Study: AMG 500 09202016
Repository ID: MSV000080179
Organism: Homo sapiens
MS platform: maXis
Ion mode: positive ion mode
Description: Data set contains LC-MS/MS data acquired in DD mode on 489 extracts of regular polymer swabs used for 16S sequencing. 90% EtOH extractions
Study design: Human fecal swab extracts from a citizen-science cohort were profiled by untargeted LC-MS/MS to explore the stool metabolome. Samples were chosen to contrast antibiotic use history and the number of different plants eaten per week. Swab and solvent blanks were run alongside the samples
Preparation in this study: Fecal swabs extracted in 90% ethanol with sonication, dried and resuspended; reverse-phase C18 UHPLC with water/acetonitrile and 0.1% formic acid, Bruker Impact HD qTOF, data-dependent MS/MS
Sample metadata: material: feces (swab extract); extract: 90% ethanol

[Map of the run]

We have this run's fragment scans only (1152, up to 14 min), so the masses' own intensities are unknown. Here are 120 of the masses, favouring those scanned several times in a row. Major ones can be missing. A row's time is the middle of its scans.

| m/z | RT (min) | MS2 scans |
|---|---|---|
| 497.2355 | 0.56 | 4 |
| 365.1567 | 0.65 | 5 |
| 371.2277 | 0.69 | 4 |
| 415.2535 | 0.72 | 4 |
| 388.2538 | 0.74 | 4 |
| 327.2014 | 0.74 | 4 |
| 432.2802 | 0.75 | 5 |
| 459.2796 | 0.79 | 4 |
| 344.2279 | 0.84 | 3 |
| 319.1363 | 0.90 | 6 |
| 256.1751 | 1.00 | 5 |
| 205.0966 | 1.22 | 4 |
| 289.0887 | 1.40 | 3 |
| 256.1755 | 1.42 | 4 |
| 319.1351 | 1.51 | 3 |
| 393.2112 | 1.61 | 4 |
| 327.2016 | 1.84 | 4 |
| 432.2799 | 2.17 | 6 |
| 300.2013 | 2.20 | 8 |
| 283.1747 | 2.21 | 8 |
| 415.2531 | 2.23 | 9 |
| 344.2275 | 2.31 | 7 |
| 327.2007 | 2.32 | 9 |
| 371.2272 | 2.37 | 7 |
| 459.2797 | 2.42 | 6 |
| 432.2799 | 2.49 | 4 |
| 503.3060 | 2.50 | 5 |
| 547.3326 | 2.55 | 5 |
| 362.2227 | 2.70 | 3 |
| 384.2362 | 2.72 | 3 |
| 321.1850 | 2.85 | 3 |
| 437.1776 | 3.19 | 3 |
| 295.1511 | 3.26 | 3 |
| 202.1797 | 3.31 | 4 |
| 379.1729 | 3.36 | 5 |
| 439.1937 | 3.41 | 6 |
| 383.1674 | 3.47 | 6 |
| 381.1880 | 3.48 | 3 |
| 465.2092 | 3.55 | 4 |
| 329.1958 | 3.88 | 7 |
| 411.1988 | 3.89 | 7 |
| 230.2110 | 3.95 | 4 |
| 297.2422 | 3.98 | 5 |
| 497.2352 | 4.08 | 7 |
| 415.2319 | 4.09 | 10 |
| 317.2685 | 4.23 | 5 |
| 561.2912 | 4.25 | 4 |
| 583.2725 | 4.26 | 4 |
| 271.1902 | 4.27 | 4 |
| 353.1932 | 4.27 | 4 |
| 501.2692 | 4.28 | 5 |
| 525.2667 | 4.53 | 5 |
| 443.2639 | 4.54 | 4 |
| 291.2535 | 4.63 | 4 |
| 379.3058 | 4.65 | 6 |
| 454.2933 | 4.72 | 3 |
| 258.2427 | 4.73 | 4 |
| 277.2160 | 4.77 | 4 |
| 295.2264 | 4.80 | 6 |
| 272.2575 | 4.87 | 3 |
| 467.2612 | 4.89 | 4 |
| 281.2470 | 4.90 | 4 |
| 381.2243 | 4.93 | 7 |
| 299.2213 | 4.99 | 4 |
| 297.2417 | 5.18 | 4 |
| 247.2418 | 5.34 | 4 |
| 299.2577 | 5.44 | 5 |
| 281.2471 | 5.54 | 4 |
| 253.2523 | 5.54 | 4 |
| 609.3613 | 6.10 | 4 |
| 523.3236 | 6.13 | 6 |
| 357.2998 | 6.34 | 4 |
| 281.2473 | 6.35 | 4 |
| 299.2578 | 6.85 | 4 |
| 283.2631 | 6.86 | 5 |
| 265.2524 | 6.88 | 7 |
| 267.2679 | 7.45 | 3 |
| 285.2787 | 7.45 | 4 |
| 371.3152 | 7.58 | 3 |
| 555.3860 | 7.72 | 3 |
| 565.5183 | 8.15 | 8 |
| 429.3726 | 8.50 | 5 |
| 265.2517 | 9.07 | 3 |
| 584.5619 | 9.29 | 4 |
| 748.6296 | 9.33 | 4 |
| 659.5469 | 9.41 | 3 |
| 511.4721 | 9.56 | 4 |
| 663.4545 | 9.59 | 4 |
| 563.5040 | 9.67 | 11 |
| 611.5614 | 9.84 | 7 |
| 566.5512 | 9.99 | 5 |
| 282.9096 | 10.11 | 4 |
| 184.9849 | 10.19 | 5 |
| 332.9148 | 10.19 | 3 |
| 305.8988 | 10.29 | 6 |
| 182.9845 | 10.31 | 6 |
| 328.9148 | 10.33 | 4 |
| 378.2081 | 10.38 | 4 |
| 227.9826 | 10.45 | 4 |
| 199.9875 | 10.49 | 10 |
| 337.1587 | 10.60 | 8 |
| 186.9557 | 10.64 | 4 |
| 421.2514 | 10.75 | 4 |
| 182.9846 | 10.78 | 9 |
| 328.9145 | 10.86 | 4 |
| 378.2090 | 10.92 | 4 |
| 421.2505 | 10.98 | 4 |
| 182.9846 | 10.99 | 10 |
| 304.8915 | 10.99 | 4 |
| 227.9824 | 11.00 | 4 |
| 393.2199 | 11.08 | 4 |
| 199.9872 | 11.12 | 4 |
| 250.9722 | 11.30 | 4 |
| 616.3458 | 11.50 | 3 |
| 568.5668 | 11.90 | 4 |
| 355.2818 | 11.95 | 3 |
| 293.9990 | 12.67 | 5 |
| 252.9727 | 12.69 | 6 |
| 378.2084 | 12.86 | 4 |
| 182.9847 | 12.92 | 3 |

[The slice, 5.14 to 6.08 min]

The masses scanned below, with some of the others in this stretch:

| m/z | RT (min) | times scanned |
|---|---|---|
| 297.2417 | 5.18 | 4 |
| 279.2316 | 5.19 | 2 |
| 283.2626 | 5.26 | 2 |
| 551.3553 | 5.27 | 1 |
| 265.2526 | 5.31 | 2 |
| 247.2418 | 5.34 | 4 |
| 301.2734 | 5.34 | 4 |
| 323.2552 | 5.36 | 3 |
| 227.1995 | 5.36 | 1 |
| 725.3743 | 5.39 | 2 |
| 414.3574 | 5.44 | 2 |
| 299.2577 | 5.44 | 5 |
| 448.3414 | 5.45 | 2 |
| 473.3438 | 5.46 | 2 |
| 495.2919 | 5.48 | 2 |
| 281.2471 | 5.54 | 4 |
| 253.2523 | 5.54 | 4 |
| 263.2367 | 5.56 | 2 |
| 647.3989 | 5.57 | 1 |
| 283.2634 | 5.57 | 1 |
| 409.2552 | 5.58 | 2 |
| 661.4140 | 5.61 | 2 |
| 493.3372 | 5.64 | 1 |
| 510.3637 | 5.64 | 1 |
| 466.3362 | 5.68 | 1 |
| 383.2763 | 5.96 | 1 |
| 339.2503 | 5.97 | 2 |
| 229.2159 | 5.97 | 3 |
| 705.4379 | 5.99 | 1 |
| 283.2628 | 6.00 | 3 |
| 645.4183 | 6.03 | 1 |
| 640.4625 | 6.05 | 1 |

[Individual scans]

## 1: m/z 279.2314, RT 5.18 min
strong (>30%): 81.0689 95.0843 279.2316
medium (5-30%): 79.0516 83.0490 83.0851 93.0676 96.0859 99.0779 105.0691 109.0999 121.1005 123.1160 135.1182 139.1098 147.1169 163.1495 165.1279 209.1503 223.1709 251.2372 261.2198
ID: Ion formula C18H31O2+; adduct and structure open. A better scan would help confirm this. (p = 0.98).
Annotated peaks:
- 81.0689 = C6H9+ (loss of C12H22O2)
- 83.0490 = C5H7O+ (loss of C13H24O)
- 83.0851 = C6H11+ (loss of C12H20O2)
- 95.0843 = C7H11+ (loss of C11H20O2)
- 105.0691 = C8H9+ (loss of C10H22O2)
- 109.0999 = C8H13+ (loss of C10H18O2)
- 121.1005 = C9H13+ (loss of C9H18O2)
- 123.1160 = C9H15+ (loss of C9H16O2)
- 261.2198 = C18H29O+ (loss of H2O)
- 279.2316 = precursor

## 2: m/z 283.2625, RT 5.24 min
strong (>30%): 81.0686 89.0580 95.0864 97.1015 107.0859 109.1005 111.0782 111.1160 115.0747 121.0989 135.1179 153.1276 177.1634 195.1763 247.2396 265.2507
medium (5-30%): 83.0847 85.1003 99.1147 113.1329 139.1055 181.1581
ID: Ion formula C18H35O2+; adduct and structure open.

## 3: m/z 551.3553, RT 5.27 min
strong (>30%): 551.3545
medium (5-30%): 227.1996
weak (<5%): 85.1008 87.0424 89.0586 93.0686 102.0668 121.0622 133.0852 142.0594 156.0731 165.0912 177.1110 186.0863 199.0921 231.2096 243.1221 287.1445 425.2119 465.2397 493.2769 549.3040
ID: By mass alone: 142.0594 C5H8N3O2+, 133.0852 C6H13O3+, 93.0686 C7H9+, 89.0586 C4H9O2+, 85.1008 C6H13+. Possible markers: 133.0852 (polyethylene glycol unit), 89.0586 (polyethylene glycol unit). No confident formula. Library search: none.

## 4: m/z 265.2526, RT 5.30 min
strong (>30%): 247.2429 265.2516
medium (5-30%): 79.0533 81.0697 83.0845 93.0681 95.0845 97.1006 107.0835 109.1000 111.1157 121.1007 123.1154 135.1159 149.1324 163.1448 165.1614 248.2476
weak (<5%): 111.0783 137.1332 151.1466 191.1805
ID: Ion formula C18H33O+; adduct and structure open. (p = 1.00). Class: Fatty Acyls.
Annotated peaks:
- 79.0533 = C6H7+ (loss of C12H26O)
- 81.0697 = C6H9+ (loss of C12H24O)
- 83.0845 = C6H11+ (loss of C12H22O)
- 95.0845 = C7H11+ (loss of C11H22O)
- 97.1006 = C7H13+ (loss of C11H20O)
- 109.1000 = C8H13+ (loss of C10H20O)
- 111.1157 = C8H15+ (loss of C10H18O)
- 121.1007 = C9H13+ (loss of C9H20O)
- 123.1154 = C9H15+ (loss of C9H18O)
- 135.1159 = C10H15+ (loss of C8H18O)
- 149.1324 = C11H17+ (loss of C7H16O)
- 151.1466 = C11H19+ (loss of C7H14O)
- 265.2516 = precursor

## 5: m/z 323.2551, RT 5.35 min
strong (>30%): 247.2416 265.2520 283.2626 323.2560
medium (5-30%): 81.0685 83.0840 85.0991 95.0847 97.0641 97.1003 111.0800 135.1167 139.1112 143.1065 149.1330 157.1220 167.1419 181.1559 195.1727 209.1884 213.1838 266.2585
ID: By mass alone: 167.1419 C11H19O+, 157.1220 C9H17O2+, 111.0800 C7H11O+, 97.1003 C7H13+, 97.0641 C6H9O+, 95.0847 C7H11+. No confident formula. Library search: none.

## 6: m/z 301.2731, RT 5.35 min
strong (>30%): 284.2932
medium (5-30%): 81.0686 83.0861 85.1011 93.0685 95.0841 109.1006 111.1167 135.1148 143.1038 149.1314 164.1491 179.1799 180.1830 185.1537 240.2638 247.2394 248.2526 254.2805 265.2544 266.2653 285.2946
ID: Best ion formula, uncertain: C18H37O3+. Some main peaks are unassigned, so the spectrum may be mixed.

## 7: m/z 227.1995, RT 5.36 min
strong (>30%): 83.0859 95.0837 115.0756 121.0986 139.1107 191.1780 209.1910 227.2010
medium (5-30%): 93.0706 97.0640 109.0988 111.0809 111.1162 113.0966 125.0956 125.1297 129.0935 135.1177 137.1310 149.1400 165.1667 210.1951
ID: Neutral losses: 2 H2O to 191.1780. By mass alone: 139.1107 C9H15O+, 137.1310 C10H17+, 125.0956 C8H13O+, 111.1162 C8H15+, 97.0640 C6H9O+. No confident formula. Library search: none.

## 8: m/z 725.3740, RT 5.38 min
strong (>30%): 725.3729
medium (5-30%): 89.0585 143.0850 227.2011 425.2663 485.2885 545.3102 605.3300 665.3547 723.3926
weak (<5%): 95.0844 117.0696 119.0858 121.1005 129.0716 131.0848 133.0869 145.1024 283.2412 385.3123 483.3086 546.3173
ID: Neutral losses: C6H12O6 to 545.3102. By mass alone: 143.0850 C11H11+, 131.0848 C10H11+, 121.1005 C9H13+, 117.0696 C9H9+, 95.0844 C7H11+, 89.0585 C4H9O2+. Possible markers: 89.0585 (polyethylene glycol unit). No confident formula. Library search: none.

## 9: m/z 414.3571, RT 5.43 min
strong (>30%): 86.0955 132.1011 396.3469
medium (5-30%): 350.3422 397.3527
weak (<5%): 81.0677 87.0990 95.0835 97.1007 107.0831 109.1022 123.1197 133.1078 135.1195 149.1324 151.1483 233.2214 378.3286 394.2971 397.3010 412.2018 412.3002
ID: Ion formula C24H48NO4+; adduct and structure open. (p = 0.96). Class: Carboxylic acids and derivatives. A better scan would help confirm this.
Annotated peaks:
- 86.0955 = C5H12N+
- 132.1011 = C6H14NO2+

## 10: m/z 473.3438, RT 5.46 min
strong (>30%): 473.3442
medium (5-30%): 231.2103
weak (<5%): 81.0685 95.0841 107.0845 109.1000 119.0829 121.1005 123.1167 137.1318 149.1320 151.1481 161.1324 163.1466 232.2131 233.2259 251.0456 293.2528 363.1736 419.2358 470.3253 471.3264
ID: C24H50NaO7+; most likely C24H50O7 as [M+Na]+. No structure assigned. Another ion of the same compound would help confirm this. (p = 0.78).
Annotated peaks:
- 81.0685 = C6H9+
- 95.0841 = C7H11+
- 107.0845 = C8H11+
- 109.1000 = C8H13+
- 121.1005 = C9H13+
- 123.1167 = C9H15+
- 137.1318 = C10H17+
- 149.1320 = C11H17+
- 161.1324 = C12H17+
- 163.1466 = C12H19+
- 231.2103 = C17H27+
- 233.2259 = C17H29+
- 473.3442 = precursor

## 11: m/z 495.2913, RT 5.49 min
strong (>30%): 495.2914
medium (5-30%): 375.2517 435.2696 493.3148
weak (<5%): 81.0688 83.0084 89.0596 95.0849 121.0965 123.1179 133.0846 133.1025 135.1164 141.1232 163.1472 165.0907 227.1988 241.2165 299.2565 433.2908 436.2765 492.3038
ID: Best ion formula, uncertain: C25H44NaO8+. (p = 0.53).
Annotated peaks:
- 81.0688 = C6H9+
- 89.0596 = C4H9O2+
- 95.0849 = C7H11+
- 133.0846 = C6H13O3+
- 135.1164 = C10H15+
- 163.1472 = C12H19+
- 165.0907 = C10H13O2+
- 227.1988 = C14H27O2+
- 299.2565 = C18H35O3+ (loss of C7H9NaO5)
- 375.2517 = C23H35O4+
- 433.2908 = C24H42NaO5+ (loss of CH2O3)
- 435.2696 = C23H40NaO6+ (loss of C2H4O2)
- 495.2914 = precursor

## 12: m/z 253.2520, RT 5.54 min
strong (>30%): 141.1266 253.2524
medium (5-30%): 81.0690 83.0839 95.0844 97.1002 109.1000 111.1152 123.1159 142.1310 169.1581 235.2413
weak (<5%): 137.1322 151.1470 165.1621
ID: Ion formula C17H33O+; adduct and structure open. (p = 1.00).
Annotated peaks:
- 81.0690 = C6H9+ (loss of C11H24O)
- 95.0844 = C7H11+ (loss of C10H22O)
- 97.1002 = C7H13+ (loss of C10H20O)
- 109.1000 = C8H13+ (loss of C9H20O)
- 111.1152 = C8H15+ (loss of C9H18O)
- 123.1159 = C9H15+ (loss of C8H18O)
- 137.1322 = C10H17+ (loss of C7H16O)
- 141.1266 = C9H17O+ (loss of C8H16)
- 169.1581 = C11H21O+ (loss of C6H12)
- 235.2413 = C17H31+ (loss of H2O)
- 253.2524 = precursor

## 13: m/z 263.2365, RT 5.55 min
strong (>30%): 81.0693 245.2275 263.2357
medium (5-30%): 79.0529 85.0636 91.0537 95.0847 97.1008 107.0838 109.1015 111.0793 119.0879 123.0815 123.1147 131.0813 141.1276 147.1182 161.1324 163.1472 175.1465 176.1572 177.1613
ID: Ion formula C18H31O+; adduct and structure open. (p = 1.00).
Annotated peaks:
- 79.0529 = C6H7+ (loss of C12H24O)
- 81.0693 = C6H9+ (loss of C12H22O)
- 85.0636 = C5H9O+ (loss of C13H22)
- 91.0537 = C7H7+ (loss of C11H24O)
- 95.0847 = C7H11+ (loss of C11H20O)
- 97.1008 = C7H13+ (loss of C11H18O)
- 107.0838 = C8H11+ (loss of C10H20O)
- 111.0793 = C7H11O+ (loss of C11H20)
- 161.1324 = C12H17+ (loss of C6H14O)
- 163.1472 = C12H19+ (loss of C6H12O)
- 175.1465 = C13H19+ (loss of C5H12O)
- 263.2357 = precursor

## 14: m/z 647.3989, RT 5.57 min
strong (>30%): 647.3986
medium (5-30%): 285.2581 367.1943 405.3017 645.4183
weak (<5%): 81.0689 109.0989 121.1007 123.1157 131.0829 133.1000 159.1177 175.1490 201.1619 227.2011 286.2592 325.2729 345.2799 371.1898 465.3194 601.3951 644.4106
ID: Best ion formula, uncertain: C33H59O12+.

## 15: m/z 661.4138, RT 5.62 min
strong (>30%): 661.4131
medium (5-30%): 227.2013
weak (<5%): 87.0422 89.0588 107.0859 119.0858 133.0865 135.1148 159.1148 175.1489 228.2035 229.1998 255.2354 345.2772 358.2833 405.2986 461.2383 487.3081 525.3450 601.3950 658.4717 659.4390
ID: By mass alone: 89.0588 C4H9O2+. Possible markers: 89.0588 (polyethylene glycol unit). No confident formula. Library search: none.

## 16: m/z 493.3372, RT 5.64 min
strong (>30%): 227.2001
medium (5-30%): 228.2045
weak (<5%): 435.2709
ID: Best ion formula, uncertain: C25H49O9+. (p = 0.89).
Annotated peaks:
- 227.2001 = C14H27O2+

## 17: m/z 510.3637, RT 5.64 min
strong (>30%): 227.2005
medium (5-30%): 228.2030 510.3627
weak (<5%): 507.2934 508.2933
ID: Best ion formula, uncertain: C25H52NO9+. Another ion of the same compound would help confirm this.

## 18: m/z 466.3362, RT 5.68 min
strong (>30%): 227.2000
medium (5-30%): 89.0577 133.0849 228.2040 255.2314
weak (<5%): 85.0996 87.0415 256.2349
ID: Tentatively CCCCCCCCCCCC(=O)OCCOCCOCCOCCOCCC(=O)O or a related isomer (C23H44O8, [M+NH4]+). (p = 0.62).
Annotated peaks:
- 133.0849 = C6H13O3+
- 227.2000 = C14H27O2+

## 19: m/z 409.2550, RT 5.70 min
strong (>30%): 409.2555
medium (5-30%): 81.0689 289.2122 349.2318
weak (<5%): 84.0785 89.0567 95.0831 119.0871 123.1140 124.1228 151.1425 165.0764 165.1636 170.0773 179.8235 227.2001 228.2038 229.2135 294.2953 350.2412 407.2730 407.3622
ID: Best ion formula, uncertain: C21H38NaO6+. (p = 0.80).
Annotated peaks:
- 81.0689 = C6H9+
- 165.1636 = C12H21+
- 227.2001 = C14H27O2+ (loss of C7H11NaO4)
- 289.2122 = C17H30NaO2+ (loss of C4H8O4)
- 349.2318 = C19H34NaO4+ (loss of C2H4O2)
- 409.2555 = precursor

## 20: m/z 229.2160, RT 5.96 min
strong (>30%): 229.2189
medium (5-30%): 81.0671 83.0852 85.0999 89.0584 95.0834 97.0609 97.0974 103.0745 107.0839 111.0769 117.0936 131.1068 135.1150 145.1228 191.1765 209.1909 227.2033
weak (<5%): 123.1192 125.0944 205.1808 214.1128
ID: Tentative formulas, best first: C14H29O2+, score 0.60. If right, neutral C14H28O2, [M+H]+. Under C14H29O2+: fragment formulas: 125.0944 C8H13O+, 107.0839 C8H11+, 103.0745 C5H11O2+, 85.0999 C6H13+, 83.0852 C6H11+. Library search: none.

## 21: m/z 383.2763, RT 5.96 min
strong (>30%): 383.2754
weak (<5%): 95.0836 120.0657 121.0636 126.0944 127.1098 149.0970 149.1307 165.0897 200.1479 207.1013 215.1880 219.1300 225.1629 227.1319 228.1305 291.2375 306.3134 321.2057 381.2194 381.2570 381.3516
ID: No confident formula. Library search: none.

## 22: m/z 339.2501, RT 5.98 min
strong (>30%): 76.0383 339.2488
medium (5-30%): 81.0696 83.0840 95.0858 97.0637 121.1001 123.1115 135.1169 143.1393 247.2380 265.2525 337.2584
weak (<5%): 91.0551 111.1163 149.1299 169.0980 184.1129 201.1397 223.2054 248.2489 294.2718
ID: Ion formula C18H36NaO4+; adduct and structure open. Another ion of the same compound would help confirm this.

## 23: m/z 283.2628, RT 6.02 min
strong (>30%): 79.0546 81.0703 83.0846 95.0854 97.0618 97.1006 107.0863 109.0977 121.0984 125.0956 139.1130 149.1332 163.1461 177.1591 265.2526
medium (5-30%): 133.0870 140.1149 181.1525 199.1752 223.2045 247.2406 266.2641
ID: Ion formula C18H35O2+; adduct and structure open.

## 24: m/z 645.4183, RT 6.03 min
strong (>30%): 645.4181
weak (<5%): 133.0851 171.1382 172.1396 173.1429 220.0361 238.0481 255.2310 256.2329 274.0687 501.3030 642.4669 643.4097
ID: Ion formula C32H62NaO11+; adduct and structure open. Another ion of the same compound would help confirm this.

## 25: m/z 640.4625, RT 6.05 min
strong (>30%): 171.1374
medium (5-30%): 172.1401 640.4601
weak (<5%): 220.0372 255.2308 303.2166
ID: C32H66NO11+; most likely C32H62O11 as [M+NH4]+. No structure assigned. (p = 0.96). Class: Fatty Acyls.
Annotated peaks:
- 171.1374 = C10H19O2+
- 255.2308 = C16H31O2+
- 640.4601 = precursor
Candidates for C32H62O11 [M+NH4]+, with the chance of each:
- CCCCCCCC(=O)OCCOCCOCCOCCOCCOCCOCCOCCOC(=O)CCCCCCC (49%)
- CCCCCCCC(=O)OCCOCCOCCOCCOCCOCCOCCOCCOC(=O)C(CC)CCCC (5%)
- something else (46%)

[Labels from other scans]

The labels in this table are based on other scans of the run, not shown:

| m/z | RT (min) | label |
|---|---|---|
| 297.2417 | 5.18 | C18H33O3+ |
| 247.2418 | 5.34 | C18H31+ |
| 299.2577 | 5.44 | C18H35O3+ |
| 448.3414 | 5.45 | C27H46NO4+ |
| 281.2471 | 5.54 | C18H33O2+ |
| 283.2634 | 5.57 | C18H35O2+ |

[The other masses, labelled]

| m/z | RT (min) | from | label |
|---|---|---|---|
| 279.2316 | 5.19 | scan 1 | probably C18H31O2+ |
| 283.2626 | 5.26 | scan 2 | probably C18H35O2+ |
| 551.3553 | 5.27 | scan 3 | no label |
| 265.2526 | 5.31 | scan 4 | C18H33O+ |
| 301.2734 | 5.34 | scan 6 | tentatively C18H37O3+ (the spectrum may be mixed) |
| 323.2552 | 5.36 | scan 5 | no label |
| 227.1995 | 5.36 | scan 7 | no label |
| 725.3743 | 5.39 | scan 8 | no label |
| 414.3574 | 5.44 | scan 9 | probably C24H48NO4+ |
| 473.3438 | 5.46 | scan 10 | probably C24H50O7 [M+Na]+ |
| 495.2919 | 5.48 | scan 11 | tentatively C25H44NaO8+ |
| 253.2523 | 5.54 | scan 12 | C17H33O+ |
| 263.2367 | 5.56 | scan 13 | C18H31O+ |
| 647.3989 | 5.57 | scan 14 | tentatively C33H59O12+ |
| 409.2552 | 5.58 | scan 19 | tentatively C21H38NaO6+ |
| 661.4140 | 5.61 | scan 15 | no label |
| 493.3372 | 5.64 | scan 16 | tentatively C25H49O9+ |
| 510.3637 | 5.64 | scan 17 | tentatively C25H52NO9+ |
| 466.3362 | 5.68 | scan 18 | tentatively CCCCCCCCCCCC(=O)OCCOCCOCCOCCOCCC(=O)O or an isomer, C23H44O8 [M+NH4]+, usually a lab contaminant |
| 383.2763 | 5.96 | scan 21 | no label |
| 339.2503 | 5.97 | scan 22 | probably C18H36NaO4+ |
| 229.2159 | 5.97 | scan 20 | no label |
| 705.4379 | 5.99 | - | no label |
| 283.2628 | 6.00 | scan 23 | probably C18H35O2+ |
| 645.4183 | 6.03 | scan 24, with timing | probably [M+Na]+ of the molecule that gives 640.4625 (C32H62O11) |
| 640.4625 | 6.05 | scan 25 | probably C32H62O11 [M+NH4]+ |

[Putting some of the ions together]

- At 6.05 min, 2 masses probably come from one molecule, C32H62O11: 640.4625 [M+NH4]+ and 645.4183 [M+Na]+.